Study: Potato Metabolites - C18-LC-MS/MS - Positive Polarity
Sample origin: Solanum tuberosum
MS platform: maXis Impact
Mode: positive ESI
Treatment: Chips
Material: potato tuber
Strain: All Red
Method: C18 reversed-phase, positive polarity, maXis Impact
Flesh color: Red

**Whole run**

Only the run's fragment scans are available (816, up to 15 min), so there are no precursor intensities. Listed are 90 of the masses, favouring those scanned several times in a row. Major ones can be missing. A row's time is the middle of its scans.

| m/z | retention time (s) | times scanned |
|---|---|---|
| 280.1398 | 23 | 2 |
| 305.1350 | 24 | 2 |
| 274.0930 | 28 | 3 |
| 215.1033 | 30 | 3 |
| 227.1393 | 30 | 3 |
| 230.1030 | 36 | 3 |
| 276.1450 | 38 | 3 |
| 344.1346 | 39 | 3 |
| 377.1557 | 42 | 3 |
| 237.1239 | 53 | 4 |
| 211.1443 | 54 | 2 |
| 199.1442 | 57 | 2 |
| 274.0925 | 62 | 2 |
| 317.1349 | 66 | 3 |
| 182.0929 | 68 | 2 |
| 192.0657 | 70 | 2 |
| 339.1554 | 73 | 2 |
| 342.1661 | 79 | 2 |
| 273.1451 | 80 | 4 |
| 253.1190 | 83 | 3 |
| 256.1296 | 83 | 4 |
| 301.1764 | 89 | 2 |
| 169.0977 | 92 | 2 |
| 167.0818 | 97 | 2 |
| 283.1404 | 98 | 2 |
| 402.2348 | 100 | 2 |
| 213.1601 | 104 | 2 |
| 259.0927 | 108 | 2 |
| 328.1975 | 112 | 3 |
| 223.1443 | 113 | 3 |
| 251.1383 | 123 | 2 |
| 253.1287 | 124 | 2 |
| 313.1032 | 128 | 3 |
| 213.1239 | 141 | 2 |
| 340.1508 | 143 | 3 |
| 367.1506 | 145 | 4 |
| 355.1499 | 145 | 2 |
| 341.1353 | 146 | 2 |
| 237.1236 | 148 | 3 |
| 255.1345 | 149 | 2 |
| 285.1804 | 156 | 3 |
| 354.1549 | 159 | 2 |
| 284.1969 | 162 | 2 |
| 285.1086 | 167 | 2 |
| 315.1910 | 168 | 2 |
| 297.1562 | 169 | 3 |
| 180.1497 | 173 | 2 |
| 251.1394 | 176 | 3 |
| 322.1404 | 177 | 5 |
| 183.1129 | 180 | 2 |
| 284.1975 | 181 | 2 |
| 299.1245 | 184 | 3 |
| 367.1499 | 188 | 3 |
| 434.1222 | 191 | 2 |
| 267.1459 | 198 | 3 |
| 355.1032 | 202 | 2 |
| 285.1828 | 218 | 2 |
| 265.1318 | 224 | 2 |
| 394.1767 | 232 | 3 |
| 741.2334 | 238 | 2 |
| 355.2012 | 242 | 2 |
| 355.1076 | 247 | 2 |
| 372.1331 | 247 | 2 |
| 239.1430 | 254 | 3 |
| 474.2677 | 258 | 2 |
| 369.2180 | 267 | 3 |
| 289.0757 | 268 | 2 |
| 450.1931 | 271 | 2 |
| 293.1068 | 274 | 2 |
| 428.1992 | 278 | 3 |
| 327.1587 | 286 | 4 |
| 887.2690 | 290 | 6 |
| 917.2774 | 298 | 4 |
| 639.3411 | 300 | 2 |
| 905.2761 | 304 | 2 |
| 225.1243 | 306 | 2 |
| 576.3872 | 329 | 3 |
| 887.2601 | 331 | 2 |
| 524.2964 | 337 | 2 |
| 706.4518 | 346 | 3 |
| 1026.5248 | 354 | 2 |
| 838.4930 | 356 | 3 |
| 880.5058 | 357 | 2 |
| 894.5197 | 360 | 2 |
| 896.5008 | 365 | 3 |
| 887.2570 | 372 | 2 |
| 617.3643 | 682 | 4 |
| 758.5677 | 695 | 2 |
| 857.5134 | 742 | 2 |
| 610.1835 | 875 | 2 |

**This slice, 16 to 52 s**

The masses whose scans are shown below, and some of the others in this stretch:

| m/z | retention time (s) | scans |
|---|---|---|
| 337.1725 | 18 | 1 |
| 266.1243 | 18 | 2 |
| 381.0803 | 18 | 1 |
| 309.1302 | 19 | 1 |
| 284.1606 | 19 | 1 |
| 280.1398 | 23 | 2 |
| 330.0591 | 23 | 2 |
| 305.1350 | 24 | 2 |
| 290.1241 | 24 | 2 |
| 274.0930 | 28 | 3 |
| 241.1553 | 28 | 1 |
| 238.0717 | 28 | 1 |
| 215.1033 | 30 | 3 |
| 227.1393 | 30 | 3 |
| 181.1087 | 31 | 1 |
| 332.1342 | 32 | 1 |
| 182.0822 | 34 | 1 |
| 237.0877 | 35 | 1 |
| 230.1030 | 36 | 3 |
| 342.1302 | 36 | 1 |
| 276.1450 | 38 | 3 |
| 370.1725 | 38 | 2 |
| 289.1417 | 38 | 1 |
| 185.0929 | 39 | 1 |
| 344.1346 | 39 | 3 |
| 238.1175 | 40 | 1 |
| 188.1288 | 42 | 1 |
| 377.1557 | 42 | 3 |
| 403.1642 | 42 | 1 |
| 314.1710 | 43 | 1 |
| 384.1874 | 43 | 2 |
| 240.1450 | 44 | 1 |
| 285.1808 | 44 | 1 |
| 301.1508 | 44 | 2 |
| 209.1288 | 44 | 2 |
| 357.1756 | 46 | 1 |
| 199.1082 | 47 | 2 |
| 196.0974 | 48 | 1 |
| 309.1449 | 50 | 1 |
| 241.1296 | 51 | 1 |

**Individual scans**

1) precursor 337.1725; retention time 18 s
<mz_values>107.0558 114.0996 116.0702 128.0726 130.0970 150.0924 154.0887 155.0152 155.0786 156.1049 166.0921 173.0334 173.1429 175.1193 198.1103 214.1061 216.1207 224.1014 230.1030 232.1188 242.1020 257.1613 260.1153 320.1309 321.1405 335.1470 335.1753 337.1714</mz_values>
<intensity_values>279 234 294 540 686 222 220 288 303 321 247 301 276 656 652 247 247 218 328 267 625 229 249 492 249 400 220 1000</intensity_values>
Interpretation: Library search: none. No formula scored well. Neutral losses: C6H10O5 to 175.1193. Fragments with one fitting formula: 150.0924 C9H12NO+, 116.0702 C5H10NO2+.

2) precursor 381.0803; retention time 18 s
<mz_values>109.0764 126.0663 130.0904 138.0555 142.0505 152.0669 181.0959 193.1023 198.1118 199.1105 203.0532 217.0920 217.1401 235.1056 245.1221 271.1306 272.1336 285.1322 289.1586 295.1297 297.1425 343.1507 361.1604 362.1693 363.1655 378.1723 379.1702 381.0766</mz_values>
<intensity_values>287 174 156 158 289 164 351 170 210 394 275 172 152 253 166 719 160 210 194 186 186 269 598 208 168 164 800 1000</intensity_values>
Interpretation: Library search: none. No formula scored well. Fragments with one fitting formula: 142.0505 C6H8NO3+, 138.0555 C7H8NO2+, 109.0764 C6H9N2+.

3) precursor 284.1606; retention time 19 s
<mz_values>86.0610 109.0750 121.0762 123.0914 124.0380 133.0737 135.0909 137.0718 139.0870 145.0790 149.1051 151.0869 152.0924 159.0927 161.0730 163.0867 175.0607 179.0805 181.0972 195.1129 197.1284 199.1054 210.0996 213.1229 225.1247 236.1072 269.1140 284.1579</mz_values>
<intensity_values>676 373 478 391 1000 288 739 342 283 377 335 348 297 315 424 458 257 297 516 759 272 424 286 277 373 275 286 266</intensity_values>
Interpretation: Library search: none. Candidate ion formulas, none certain: C13H22N3O4+ 0.89. Top candidate: [M+H]+ of C13H21N3O4. Fragments with one fitting formula: 123.0914 C7H11N2+, 86.0610 C4H8NO+.

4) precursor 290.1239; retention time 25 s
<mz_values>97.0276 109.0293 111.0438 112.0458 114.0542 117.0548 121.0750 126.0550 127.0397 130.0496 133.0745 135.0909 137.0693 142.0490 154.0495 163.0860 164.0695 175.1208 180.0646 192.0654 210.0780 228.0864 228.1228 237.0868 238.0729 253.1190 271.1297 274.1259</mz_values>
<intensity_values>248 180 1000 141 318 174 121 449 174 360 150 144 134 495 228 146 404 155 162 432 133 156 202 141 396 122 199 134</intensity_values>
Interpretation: Assigned ions: 142.0490 C6H8NO3+, 111.0438 C6H7O2+. Ion formula probably C12H20NO7+.

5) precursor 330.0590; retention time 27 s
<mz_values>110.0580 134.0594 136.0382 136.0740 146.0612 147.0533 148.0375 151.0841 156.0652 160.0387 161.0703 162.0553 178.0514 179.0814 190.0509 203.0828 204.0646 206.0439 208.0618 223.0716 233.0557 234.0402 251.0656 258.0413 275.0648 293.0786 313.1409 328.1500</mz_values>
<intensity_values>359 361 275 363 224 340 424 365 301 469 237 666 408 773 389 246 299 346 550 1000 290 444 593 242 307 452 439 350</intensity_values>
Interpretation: Ion formula probably C11H17KNO8+. This ion alone may not settle the call.

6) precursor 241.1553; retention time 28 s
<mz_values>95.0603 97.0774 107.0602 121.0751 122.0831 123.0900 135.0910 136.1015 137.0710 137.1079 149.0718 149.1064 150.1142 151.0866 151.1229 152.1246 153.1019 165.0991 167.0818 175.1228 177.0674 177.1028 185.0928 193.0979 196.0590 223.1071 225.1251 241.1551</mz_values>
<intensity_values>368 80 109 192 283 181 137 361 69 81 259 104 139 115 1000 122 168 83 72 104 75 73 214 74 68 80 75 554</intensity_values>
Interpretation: Assigned product ions: 185.0928 C8H13N2O3+, 153.1019 C8H13N2O+, 151.1229 C9H15N2+, 135.0910 C8H11N2+, 121.0751 C7H9N2+, 95.0603 C5H7N2+. Likely formula C12H20N2O3 ([M+H]+, ion C12H21N2O3+).

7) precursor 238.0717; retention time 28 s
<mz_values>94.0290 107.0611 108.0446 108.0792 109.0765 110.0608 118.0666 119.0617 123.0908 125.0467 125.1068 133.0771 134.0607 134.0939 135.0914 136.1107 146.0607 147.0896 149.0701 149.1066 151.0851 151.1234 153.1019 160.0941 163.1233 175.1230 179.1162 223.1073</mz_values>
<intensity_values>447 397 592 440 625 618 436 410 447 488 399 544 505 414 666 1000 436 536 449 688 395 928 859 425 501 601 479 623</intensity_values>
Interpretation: Ion formula probably C11H12NO5+. This scan alone may not settle the call. Some main peaks are unassigned, so the spectrum may be mixed.

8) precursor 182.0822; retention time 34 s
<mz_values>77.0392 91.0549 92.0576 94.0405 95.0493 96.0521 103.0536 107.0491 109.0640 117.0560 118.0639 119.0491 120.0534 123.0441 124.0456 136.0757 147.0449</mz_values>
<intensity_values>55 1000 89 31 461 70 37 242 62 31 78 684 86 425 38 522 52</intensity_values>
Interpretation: Losses: CH2O2 (formic acid (or H2O + CO)) to 136.0757, C2H5NO2 (glycine) to 107.0491. Diagnostic: 136.0757 tyrosine immonium, 107.0491 hydroxybenzyl, 91.0549 benzyl/tropylium. C9H11NO3, seen as [M+H]+. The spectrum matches Tyrosine, Oc1ccc(CC(N)C(=O)O)cc1 (MSI level 2). (Carboxylic acids and derivatives)

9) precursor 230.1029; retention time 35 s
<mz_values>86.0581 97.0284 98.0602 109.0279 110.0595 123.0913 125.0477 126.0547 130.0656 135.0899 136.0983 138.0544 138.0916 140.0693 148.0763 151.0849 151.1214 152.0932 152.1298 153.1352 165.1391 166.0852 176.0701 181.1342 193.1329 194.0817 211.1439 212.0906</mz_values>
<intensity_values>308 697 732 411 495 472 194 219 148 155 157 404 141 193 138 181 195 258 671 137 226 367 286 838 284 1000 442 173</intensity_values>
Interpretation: Fragment formulas: 194.0817 C10H12NO3+, 110.0595 C6H8NO+, 98.0602 C5H8NO+, 97.0284 C5H5O2+. Ion formula probably C10H16NO5+.
Chance of each structure for C10H17NO6 [M+H-H2O]+: 1-[(2,3,4,5-tetrahydroxyoxan-2-yl)methyl]pyrrolidin-2-one, O=C1CCCN1CC1(O)OCC(O)C(O)C1O (0.10) | not listed (0.90)

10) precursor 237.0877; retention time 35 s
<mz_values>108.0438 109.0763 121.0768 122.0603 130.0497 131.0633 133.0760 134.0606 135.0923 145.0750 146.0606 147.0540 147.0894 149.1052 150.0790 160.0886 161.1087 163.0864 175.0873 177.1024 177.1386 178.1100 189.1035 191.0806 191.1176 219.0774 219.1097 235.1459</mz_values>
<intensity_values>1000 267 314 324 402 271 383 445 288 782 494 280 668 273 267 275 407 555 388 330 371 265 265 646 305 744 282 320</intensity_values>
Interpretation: Peaks explained: 219.0774 C11H11N2O3+, 191.0806 C10H11N2O2+, 163.0864 C9H11N2O+, 146.0606 C9H8NO+, 145.0750 C9H9N2+, 108.0438 C6H6NO+. Ion formula probably C11H13N2O4+.

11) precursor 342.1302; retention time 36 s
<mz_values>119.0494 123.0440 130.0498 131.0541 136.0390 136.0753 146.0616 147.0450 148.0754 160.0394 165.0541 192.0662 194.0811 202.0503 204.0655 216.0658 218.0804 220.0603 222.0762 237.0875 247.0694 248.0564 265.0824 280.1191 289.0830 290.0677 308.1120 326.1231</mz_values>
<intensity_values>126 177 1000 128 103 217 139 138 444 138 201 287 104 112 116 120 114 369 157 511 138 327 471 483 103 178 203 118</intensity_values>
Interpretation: Fragments: 265.0824 C12H13N2O5+, 237.0875 C11H13N2O4+, 130.0498 C5H8NO3+. Likely formula C14H16N2O7 ([M+NH4]+, ion C14H20N3O7+).

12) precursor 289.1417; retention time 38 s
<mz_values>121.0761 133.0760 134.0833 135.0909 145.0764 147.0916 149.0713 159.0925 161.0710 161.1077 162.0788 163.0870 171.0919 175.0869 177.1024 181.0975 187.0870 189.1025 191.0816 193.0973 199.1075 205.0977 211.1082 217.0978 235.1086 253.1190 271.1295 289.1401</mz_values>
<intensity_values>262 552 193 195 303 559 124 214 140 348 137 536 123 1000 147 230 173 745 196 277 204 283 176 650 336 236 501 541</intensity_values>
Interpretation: Fragment formulas: 217.0978 C12H13N2O2+, 189.1025 C11H13N2O+, 175.0869 C10H11N2O+, 147.0916 C9H11N2+. Likely formula C12H20N2O6 ([M+H]+, ion C12H21N2O6+). Class: Diazines.
Chance of each structure for C12H20N2O6 [M+H]+: 4-[6-(2,3,4-trihydroxybutyl)pyrazin-2-yl]butane-1,2,3-triol, OCC(O)C(O)Cc1cncc(CC(O)C(O)CO)n1 (0.09) | 4-[5-(2,3,4-trihydroxybutyl)pyrazin-2-yl]butane-1,2,3-triol, OCC(O)C(O)Cc1cnc(CC(O)C(O)CO)cn1 (in silico) (0.06) | not listed (0.85)

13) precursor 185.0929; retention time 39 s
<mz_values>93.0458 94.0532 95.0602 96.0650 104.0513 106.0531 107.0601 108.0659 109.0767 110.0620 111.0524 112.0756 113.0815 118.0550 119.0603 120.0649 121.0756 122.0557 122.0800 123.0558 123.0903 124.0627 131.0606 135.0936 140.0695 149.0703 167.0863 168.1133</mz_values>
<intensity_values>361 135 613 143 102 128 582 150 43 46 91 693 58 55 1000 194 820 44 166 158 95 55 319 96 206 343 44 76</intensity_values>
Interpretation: Likely formula C8H12N2O3 ([M+H]+, ion C8H13N2O3+). Class: Diazines.
Chance of each structure for C8H12N2O3 [M+H]+: 4-pyrazin-2-ylbutane-1,2,3-triol, OCC(O)C(O)Cc1cnccn1 (0.49) | 3-[3-(hydroxymethyl)pyrazin-2-yl]propane-1,2-diol, OCc1nccnc1CC(O)CO (0.04) | not listed (0.47)

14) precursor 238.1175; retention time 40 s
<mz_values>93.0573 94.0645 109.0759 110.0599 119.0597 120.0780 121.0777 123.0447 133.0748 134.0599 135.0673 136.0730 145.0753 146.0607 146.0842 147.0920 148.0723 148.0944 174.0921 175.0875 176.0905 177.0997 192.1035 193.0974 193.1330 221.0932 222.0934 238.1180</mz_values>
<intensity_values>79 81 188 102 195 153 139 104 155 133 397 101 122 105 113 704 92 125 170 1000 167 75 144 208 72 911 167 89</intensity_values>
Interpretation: Assigned product ions: 221.0932 C11H13N2O3+, 193.0974 C10H13N2O2+, 175.0875 C10H11N2O+, 147.0920 C9H11N2+, 119.0597 C7H7N2+, 109.0759 C6H9N2+. C11H16N3O3+ fits the precursor's mass; [M+H]+ of C11H15N3O3. Structure not assigned.

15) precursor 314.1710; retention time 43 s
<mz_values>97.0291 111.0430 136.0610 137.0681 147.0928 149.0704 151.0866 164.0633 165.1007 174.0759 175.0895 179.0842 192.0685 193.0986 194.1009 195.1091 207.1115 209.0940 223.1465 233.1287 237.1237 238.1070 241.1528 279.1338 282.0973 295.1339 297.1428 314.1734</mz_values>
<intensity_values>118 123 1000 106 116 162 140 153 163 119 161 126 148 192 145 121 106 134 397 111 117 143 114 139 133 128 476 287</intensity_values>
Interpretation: Likely formula C14H20N2O5 ([M+NH4]+, ion C14H24N3O5+). This scan alone may not settle the call.

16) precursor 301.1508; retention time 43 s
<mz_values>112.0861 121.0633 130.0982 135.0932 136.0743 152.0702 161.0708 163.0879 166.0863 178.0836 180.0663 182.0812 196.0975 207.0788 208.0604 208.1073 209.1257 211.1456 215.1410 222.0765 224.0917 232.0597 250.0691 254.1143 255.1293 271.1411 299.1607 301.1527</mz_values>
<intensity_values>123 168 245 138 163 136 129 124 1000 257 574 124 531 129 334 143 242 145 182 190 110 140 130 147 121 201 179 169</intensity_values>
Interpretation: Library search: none. No formula scored well. Neutral losses: CH2O to 271.1411.

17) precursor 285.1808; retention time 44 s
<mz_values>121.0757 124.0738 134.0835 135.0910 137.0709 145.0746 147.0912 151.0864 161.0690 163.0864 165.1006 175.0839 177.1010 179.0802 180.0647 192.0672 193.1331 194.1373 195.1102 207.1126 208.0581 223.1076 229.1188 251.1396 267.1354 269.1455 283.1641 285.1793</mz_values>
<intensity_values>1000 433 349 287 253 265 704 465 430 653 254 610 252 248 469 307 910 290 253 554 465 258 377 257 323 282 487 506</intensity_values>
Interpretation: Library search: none. Candidate ion formulas, none certain: C14H25N2O4+ 0.18. Neutral losses: C4H8 to 229.1188. Fragments with one fitting formula: 121.0757 C7H9N2+.

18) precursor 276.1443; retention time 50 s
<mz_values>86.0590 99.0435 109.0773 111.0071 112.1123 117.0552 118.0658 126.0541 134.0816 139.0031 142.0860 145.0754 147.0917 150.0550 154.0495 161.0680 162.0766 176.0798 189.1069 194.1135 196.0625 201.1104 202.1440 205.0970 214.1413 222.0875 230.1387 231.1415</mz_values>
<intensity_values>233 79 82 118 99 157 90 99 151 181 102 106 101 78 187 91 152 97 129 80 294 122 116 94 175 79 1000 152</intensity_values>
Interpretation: Ion formula probably C12H22NO6+. This scan alone may not settle the call.

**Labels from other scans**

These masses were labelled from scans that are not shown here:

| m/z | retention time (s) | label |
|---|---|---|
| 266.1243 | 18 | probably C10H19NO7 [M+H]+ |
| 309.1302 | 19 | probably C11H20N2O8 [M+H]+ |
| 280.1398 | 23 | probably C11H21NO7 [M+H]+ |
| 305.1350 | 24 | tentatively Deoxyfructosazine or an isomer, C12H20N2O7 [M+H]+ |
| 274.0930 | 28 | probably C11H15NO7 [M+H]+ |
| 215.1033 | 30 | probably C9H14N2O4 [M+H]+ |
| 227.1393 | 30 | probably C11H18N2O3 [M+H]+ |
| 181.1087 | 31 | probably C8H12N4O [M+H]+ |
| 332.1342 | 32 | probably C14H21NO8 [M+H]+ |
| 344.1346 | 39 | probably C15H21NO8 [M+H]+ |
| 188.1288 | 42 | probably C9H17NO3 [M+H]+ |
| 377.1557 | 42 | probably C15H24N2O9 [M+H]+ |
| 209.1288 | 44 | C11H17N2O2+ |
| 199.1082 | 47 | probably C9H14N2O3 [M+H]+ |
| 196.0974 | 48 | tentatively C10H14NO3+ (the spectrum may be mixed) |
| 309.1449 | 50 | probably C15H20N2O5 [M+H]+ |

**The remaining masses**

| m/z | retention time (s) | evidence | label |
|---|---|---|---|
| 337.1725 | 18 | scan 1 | unknown |
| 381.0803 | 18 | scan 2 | unknown |
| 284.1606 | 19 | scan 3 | unknown |
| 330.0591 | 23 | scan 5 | tentatively C11H17KNO8+ |
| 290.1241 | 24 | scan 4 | tentatively C12H20NO7+ |
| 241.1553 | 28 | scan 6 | probably C12H20N2O3 [M+H]+ |
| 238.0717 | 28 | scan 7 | tentatively C11H12NO5+ (the spectrum may be mixed) |
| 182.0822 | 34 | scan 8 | putatively Tyrosine, C9H11NO3 [M+H]+ |
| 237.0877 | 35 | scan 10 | tentatively C11H13N2O4+ |
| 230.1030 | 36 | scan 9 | tentatively C10H16NO5+ |
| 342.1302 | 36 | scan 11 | probably C14H16N2O7 [M+NH4]+ |
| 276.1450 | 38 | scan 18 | tentatively C12H22NO6+ |
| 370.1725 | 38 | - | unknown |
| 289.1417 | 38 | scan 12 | probably C12H20N2O6 [M+H]+ |
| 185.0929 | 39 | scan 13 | probably C8H12N2O3 [M+H]+ |
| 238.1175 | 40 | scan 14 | probably C11H15N3O3 [M+H]+ |
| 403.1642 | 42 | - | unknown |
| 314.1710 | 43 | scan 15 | probably C14H20N2O5 [M+NH4]+ |
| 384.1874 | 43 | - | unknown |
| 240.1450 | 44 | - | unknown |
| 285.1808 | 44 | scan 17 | unknown |
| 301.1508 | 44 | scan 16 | unknown |
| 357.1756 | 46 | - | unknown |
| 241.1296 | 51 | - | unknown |